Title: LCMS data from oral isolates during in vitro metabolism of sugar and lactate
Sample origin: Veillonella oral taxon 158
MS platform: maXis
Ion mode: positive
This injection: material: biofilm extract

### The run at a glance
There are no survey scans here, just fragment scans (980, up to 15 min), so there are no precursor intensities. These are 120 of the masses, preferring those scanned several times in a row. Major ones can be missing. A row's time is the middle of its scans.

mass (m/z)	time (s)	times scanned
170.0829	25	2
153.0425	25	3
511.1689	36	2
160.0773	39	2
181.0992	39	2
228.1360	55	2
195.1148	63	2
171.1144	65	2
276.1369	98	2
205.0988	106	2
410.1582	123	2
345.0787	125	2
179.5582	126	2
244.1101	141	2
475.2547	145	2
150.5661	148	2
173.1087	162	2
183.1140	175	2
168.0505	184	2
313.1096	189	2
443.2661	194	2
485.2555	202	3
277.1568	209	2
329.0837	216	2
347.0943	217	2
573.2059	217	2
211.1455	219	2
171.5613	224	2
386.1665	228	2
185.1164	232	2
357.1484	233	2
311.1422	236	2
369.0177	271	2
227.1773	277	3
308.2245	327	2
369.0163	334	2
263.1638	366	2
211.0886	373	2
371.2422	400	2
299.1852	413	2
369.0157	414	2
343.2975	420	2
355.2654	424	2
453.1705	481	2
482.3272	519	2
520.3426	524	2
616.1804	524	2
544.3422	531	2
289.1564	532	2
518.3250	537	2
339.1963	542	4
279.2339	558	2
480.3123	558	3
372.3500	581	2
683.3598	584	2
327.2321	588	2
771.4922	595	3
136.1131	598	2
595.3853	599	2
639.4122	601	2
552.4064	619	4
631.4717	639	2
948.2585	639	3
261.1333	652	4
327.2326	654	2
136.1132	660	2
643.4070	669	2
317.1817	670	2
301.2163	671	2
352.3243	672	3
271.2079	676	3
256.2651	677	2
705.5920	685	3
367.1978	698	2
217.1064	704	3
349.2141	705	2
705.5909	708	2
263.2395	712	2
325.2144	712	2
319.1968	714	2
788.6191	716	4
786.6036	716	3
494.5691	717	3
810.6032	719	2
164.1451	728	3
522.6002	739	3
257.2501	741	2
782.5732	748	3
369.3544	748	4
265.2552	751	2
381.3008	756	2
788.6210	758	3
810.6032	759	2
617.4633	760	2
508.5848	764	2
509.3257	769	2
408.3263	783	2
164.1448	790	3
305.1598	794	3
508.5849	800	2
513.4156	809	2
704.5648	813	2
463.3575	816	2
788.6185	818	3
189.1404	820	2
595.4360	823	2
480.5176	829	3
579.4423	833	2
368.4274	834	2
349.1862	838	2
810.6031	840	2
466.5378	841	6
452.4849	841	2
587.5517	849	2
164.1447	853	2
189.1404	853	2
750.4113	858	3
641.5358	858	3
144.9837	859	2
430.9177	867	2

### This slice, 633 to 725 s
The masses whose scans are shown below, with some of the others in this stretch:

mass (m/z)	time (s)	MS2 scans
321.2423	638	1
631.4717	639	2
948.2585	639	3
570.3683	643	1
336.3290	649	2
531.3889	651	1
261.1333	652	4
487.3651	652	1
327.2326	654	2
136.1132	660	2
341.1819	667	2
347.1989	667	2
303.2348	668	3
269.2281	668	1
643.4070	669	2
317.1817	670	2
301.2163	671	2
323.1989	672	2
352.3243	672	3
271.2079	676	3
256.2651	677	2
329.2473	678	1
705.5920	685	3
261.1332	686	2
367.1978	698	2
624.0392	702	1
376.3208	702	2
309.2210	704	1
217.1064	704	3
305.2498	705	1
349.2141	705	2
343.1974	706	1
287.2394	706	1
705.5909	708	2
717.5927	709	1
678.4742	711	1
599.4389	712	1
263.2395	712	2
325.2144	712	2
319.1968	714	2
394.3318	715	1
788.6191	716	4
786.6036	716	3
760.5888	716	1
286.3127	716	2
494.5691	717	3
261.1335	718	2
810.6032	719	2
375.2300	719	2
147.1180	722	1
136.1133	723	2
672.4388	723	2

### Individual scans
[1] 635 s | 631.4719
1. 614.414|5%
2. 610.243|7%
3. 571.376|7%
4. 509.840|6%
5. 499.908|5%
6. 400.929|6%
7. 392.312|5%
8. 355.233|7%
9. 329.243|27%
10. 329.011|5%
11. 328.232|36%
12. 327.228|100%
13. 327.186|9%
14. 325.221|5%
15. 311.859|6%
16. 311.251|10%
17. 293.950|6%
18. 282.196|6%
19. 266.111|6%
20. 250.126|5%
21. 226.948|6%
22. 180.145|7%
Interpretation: Tentative composition C40H64NaO4+. A better scan would help confirm this. (p = 0.69)

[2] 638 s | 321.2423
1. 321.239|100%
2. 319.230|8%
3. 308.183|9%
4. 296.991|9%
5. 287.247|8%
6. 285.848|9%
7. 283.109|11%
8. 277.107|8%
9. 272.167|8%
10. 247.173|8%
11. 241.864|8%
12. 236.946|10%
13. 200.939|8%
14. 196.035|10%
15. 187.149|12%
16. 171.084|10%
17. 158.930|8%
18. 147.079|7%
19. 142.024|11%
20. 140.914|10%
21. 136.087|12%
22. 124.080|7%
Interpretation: Tentative composition C20H33O3+. A better scan would help confirm this.

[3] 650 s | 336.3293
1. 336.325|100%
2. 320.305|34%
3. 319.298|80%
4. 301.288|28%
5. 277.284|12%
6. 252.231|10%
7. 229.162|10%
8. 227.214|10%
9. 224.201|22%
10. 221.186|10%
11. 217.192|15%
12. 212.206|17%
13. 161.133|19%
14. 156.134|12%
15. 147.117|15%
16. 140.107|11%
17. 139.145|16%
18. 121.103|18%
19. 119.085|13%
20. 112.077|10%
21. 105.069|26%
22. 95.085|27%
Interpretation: Tentative composition C22H42NO+. A better scan would help confirm this. (p = 0.69).
Peak assignments:
  95.085: C7H11+
  105.069: C8H9+
  112.077: C6H10NO+
  119.085: C9H11+
  121.103: C9H13+
  140.107: C8H14NO+
  147.117: C11H15+
  161.133: C12H17+
  224.201: C14H26NO+
  252.231: C16H30NO+
  301.288: C22H37+
  319.298: C22H39O+
  336.325: C22H42NO+ (precursor)

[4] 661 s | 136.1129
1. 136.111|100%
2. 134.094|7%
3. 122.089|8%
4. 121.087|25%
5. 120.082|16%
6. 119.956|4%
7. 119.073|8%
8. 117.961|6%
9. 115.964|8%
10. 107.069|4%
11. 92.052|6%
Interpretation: Composition C9H14N+; not identified further. A better scan would help confirm this.

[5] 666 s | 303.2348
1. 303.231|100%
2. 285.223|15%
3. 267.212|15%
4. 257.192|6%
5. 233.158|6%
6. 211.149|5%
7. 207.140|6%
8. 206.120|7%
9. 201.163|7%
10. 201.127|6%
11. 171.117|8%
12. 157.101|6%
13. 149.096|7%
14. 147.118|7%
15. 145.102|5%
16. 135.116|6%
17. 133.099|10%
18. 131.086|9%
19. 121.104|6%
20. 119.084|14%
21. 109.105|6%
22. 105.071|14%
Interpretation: Composition C20H31O2+; not identified further. (p = 0.99).
Peak assignments:
  105.071: C8H9+
  119.084: C9H11+
  131.086: C10H11+
  133.099: C10H13+
  135.116: C10H15+
  145.102: C11H13+
  147.118: C11H15+
  149.096: C10H13O+
  157.101: C12H13+
  171.117: C13H15+
  201.127: C14H17O+
  201.163: C15H21+
  257.192: C18H25O+
  267.212: C20H27+
  285.223: C20H29O+
  303.231: C20H31O2+ (precursor)

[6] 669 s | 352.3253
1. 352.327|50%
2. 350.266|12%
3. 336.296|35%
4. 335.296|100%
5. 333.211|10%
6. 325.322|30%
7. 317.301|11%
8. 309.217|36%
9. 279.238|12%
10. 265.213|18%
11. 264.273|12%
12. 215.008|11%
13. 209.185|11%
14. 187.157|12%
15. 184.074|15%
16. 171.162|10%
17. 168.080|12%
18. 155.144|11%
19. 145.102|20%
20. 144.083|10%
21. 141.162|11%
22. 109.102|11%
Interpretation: Tentative composition C22H42NO2+. A better scan would help confirm this.

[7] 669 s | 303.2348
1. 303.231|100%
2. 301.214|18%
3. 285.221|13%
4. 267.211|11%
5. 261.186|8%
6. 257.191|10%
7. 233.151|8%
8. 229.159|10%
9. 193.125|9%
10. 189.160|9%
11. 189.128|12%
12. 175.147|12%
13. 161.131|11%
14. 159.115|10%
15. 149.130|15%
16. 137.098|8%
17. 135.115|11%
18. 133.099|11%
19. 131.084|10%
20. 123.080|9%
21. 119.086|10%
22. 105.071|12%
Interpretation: Composition C20H31O2+; not identified further. (p = 1.00).
Peak assignments:
  105.071: C8H9+
  119.086: C9H11+
  123.080: C8H11O+
  131.084: C10H11+
  159.115: C12H15+
  161.131: C12H17+
  175.147: C13H19+
  189.128: C13H17O+
  229.159: C16H21O+
  233.151: C15H21O2+
  257.191: C18H25O+
  261.186: C17H25O2+
  267.211: C20H27+
  285.221: C20H29O+
  303.231: C20H31O2+ (precursor)

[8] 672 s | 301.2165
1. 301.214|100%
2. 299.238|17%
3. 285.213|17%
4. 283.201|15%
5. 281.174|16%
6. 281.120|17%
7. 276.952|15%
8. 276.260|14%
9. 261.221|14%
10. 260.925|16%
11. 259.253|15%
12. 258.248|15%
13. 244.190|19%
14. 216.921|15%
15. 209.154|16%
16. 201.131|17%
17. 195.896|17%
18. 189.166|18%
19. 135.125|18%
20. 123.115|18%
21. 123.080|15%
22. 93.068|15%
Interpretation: Composition C18H30NaO2+; not identified further. This ion alone may not settle the call. Much of the strong signal is not assigned to this ion.

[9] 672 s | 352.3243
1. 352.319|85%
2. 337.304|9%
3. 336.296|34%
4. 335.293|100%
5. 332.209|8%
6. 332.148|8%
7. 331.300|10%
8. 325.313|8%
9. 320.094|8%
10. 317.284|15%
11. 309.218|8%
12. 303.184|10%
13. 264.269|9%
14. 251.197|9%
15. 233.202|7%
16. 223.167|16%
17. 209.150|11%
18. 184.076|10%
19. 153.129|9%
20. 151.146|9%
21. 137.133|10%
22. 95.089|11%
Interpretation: Tentative composition C22H42NO2+. (p = 0.82).
Peak assignments:
  137.133: C10H17+
  223.167: C14H23O2+
  264.269: C18H34N+
  317.284: C22H37O+
  335.293: C22H39O2+
  352.319: C22H42NO2+ (precursor)

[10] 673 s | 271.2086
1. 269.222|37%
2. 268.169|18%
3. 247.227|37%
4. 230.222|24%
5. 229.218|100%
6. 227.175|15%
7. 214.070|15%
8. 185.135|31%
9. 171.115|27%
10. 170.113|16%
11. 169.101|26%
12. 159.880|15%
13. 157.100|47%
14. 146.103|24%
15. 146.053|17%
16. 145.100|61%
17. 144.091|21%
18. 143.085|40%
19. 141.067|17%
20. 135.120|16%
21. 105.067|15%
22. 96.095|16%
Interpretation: Tentative composition C19H27O+. A better scan would help confirm this. Much of the strong signal is not assigned to this ion.

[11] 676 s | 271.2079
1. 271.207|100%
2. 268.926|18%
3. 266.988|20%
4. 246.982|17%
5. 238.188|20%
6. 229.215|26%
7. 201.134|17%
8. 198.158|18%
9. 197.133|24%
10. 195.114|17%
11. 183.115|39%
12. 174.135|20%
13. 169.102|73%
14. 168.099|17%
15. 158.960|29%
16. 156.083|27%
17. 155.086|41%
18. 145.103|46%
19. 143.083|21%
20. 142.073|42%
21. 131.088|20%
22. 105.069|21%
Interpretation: Tentative composition C19H27O+. A better scan would help confirm this. Much of the strong signal is not assigned to this ion.

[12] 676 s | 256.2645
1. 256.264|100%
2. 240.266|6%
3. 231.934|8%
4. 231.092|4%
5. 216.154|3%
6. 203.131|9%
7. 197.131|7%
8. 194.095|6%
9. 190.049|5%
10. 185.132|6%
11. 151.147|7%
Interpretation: Tentative composition C16H34NO+. A better scan would help confirm this.

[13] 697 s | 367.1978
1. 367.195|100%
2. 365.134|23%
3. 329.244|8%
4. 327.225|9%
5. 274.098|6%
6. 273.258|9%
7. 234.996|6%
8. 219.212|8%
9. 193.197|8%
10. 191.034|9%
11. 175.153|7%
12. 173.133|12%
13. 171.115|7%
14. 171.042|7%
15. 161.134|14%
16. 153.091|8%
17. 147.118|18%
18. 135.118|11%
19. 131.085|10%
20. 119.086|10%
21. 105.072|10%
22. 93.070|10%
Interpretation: By mass alone: 135.118 C10H15+, 93.070 C7H9+.

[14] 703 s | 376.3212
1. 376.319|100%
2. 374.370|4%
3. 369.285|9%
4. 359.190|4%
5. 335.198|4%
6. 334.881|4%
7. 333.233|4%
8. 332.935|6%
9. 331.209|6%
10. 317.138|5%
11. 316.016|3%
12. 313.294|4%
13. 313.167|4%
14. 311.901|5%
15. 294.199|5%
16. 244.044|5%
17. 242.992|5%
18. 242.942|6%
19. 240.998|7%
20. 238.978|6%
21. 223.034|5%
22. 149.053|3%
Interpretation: Tentative composition C24H42NO2+. A better scan would help confirm this.

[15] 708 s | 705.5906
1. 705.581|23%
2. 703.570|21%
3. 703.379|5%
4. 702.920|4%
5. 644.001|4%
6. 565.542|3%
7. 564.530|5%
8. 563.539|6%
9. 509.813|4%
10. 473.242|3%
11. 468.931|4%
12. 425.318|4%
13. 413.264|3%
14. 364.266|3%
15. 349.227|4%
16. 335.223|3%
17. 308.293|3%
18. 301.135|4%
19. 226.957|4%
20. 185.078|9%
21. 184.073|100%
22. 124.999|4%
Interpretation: SM 34:0;O2, C39H81N2O6P, [M+H]+; sphingomyelin by its class-specific fragments. Only the total of carbons and double bonds is known.
Peak assignments:
  184.073: C5H15NO4P+
  705.581: C39H82N2O6P+ (precursor)

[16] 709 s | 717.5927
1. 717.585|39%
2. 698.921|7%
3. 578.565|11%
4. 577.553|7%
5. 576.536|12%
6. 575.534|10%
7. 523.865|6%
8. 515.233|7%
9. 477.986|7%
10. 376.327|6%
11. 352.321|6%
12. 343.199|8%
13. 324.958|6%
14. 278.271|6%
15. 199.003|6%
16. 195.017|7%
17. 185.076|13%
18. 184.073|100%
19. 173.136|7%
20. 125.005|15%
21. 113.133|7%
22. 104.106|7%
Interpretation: [M+H]+ of SM 35:1;O2, C40H81N2O6P (rule-based lipid annotation).
Peak assignments:
  104.106: C5H14NO+
  113.133: C8H17+
  352.321: C22H42NO2+
  576.536: C37H70NO3+
  717.585: C40H82N2O6P+ (precursor)

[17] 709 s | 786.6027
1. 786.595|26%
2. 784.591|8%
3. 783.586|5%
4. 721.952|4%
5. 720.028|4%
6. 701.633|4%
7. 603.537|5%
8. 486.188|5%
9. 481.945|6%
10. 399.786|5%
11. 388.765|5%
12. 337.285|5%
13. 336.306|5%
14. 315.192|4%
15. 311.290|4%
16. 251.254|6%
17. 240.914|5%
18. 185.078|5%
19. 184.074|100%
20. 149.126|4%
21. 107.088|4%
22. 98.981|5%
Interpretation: phosphatidylcholine; PC 36:2; C44H84NO8P; [M+H]+.
Peak assignments:
  603.537: C39H71O4+

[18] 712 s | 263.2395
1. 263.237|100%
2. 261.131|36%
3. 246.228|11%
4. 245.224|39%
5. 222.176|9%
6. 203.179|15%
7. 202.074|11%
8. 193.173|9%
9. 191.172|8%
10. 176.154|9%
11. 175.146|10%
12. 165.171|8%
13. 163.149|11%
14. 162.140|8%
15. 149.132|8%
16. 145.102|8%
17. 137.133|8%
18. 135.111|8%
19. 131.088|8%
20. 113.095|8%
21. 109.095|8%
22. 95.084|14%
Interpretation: Tentative composition C18H31O+.

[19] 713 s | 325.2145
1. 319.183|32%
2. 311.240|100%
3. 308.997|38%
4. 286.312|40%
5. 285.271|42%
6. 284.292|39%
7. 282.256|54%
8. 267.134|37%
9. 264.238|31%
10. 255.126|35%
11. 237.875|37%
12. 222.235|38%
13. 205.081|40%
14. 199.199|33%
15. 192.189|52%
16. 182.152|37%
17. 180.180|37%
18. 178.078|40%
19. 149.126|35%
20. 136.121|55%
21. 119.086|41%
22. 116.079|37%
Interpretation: Tentative composition C20H30NaO2+. This ion alone may not settle the call.

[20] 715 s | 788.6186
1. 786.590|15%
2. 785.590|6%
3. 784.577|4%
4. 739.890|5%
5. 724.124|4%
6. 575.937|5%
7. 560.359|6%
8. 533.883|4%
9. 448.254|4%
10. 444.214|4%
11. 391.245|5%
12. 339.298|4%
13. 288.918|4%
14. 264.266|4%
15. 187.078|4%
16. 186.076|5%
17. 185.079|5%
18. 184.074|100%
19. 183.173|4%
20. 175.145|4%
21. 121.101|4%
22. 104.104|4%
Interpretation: [M+H]+ of PC 36:1, C44H86NO8P (rule-based lipid annotation).
Peak assignments:
  121.101: C9H13+
  183.173: C12H23O+

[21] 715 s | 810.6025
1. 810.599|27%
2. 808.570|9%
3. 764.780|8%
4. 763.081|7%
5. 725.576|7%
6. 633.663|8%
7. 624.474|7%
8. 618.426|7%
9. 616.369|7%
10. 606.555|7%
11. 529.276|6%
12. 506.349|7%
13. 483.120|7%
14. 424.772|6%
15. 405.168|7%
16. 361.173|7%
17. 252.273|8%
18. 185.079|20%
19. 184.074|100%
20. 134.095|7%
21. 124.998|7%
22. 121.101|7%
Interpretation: Appears at about the same time as scan 20, and the two masses fit one molecule, C44H86NO8P, as [M+H]+ there and [M+Na]+ here. Going by this scan only: [M+H]+ of PC 38:4, C46H84NO8P (rule-based lipid annotation).
Peak assignments:
  121.101: C9H13+
  124.998: C2H6O4P+
  134.095: C9H12N+
  624.474: C36H67NO5P+
  810.599: C46H85NO8P+ (precursor)

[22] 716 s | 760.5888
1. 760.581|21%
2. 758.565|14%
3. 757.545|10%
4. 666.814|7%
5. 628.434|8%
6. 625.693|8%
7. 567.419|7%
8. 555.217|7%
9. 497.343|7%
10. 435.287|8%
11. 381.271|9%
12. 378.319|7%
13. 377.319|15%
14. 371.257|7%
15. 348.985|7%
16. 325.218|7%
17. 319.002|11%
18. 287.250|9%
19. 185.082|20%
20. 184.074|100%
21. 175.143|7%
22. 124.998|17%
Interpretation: Fragments are those of a phosphatidylcholine. Mass fits PC 34:1, C42H82NO8P, as [M+H]+.
Peak assignments:
  124.998: C2H6O4P+
  185.082: C9H13O4+
  435.287: C22H44O6P+
  760.581: C42H83NO8P+ (precursor)

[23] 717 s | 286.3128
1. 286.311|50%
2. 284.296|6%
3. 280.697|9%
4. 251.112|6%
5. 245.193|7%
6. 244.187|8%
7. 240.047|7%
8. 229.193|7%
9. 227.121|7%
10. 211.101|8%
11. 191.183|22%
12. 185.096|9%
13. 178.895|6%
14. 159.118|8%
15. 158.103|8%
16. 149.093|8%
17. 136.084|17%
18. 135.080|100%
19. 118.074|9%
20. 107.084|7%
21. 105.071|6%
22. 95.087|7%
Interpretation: Tentative composition C18H40NO+. A better scan would help confirm this.

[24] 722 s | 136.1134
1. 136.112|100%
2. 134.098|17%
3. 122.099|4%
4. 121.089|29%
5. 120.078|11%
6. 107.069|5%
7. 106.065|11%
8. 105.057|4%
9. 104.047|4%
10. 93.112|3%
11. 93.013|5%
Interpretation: Composition C9H14N+; not identified further.

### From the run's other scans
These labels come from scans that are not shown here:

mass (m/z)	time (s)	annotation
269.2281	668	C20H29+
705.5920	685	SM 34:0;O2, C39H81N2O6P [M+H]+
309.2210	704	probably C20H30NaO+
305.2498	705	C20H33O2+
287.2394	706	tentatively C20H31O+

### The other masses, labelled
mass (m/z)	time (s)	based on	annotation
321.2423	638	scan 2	tentatively C20H33O3+
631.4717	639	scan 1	tentatively C40H64NaO4+
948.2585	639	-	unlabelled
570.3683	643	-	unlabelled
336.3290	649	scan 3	tentatively C22H42NO+
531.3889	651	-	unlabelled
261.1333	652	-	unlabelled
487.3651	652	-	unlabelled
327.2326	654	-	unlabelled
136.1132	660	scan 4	probably C9H14N+
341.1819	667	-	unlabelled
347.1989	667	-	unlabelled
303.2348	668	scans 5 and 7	C20H31O2+
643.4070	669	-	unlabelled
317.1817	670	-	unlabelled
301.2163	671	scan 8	probably C18H30NaO2+ (the spectrum may be mixed)
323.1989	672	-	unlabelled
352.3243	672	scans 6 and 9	tentatively C22H42NO2+
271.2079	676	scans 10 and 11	tentatively C19H27O+ (the spectrum may be mixed)
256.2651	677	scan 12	tentatively C16H34NO+
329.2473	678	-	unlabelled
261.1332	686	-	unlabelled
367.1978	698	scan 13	unlabelled
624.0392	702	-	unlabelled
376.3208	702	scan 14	tentatively C24H42NO2+
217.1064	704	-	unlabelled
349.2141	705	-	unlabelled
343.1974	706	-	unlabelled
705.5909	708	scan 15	SM 34:0;O2, C39H81N2O6P [M+H]+
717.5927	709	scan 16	SM 35:1;O2, C40H81N2O6P [M+H]+
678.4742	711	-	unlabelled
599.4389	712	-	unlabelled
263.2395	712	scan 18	tentatively C18H31O+
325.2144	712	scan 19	tentatively C20H30NaO2+
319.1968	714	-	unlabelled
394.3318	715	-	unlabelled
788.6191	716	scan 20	PC 36:1, C44H86NO8P [M+H]+
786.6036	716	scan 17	PC 36:2, C44H84NO8P [M+H]+
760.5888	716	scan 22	PC 34:1, C42H82NO8P [M+H]+
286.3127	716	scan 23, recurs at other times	tentatively C18H40NO+ (perhaps background, or a peak's tail)
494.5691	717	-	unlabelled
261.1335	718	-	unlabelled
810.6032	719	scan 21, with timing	PC 38:4, C46H84NO8P [M+H]+, though it may just be [M+Na]+ of the molecule that gives 788.6191 (PC 36:1)
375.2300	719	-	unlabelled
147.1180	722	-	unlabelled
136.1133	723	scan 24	probably C9H14N+
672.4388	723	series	probably a PEG-type polymer or detergent, in a series 44.026 Da apart in neutral mass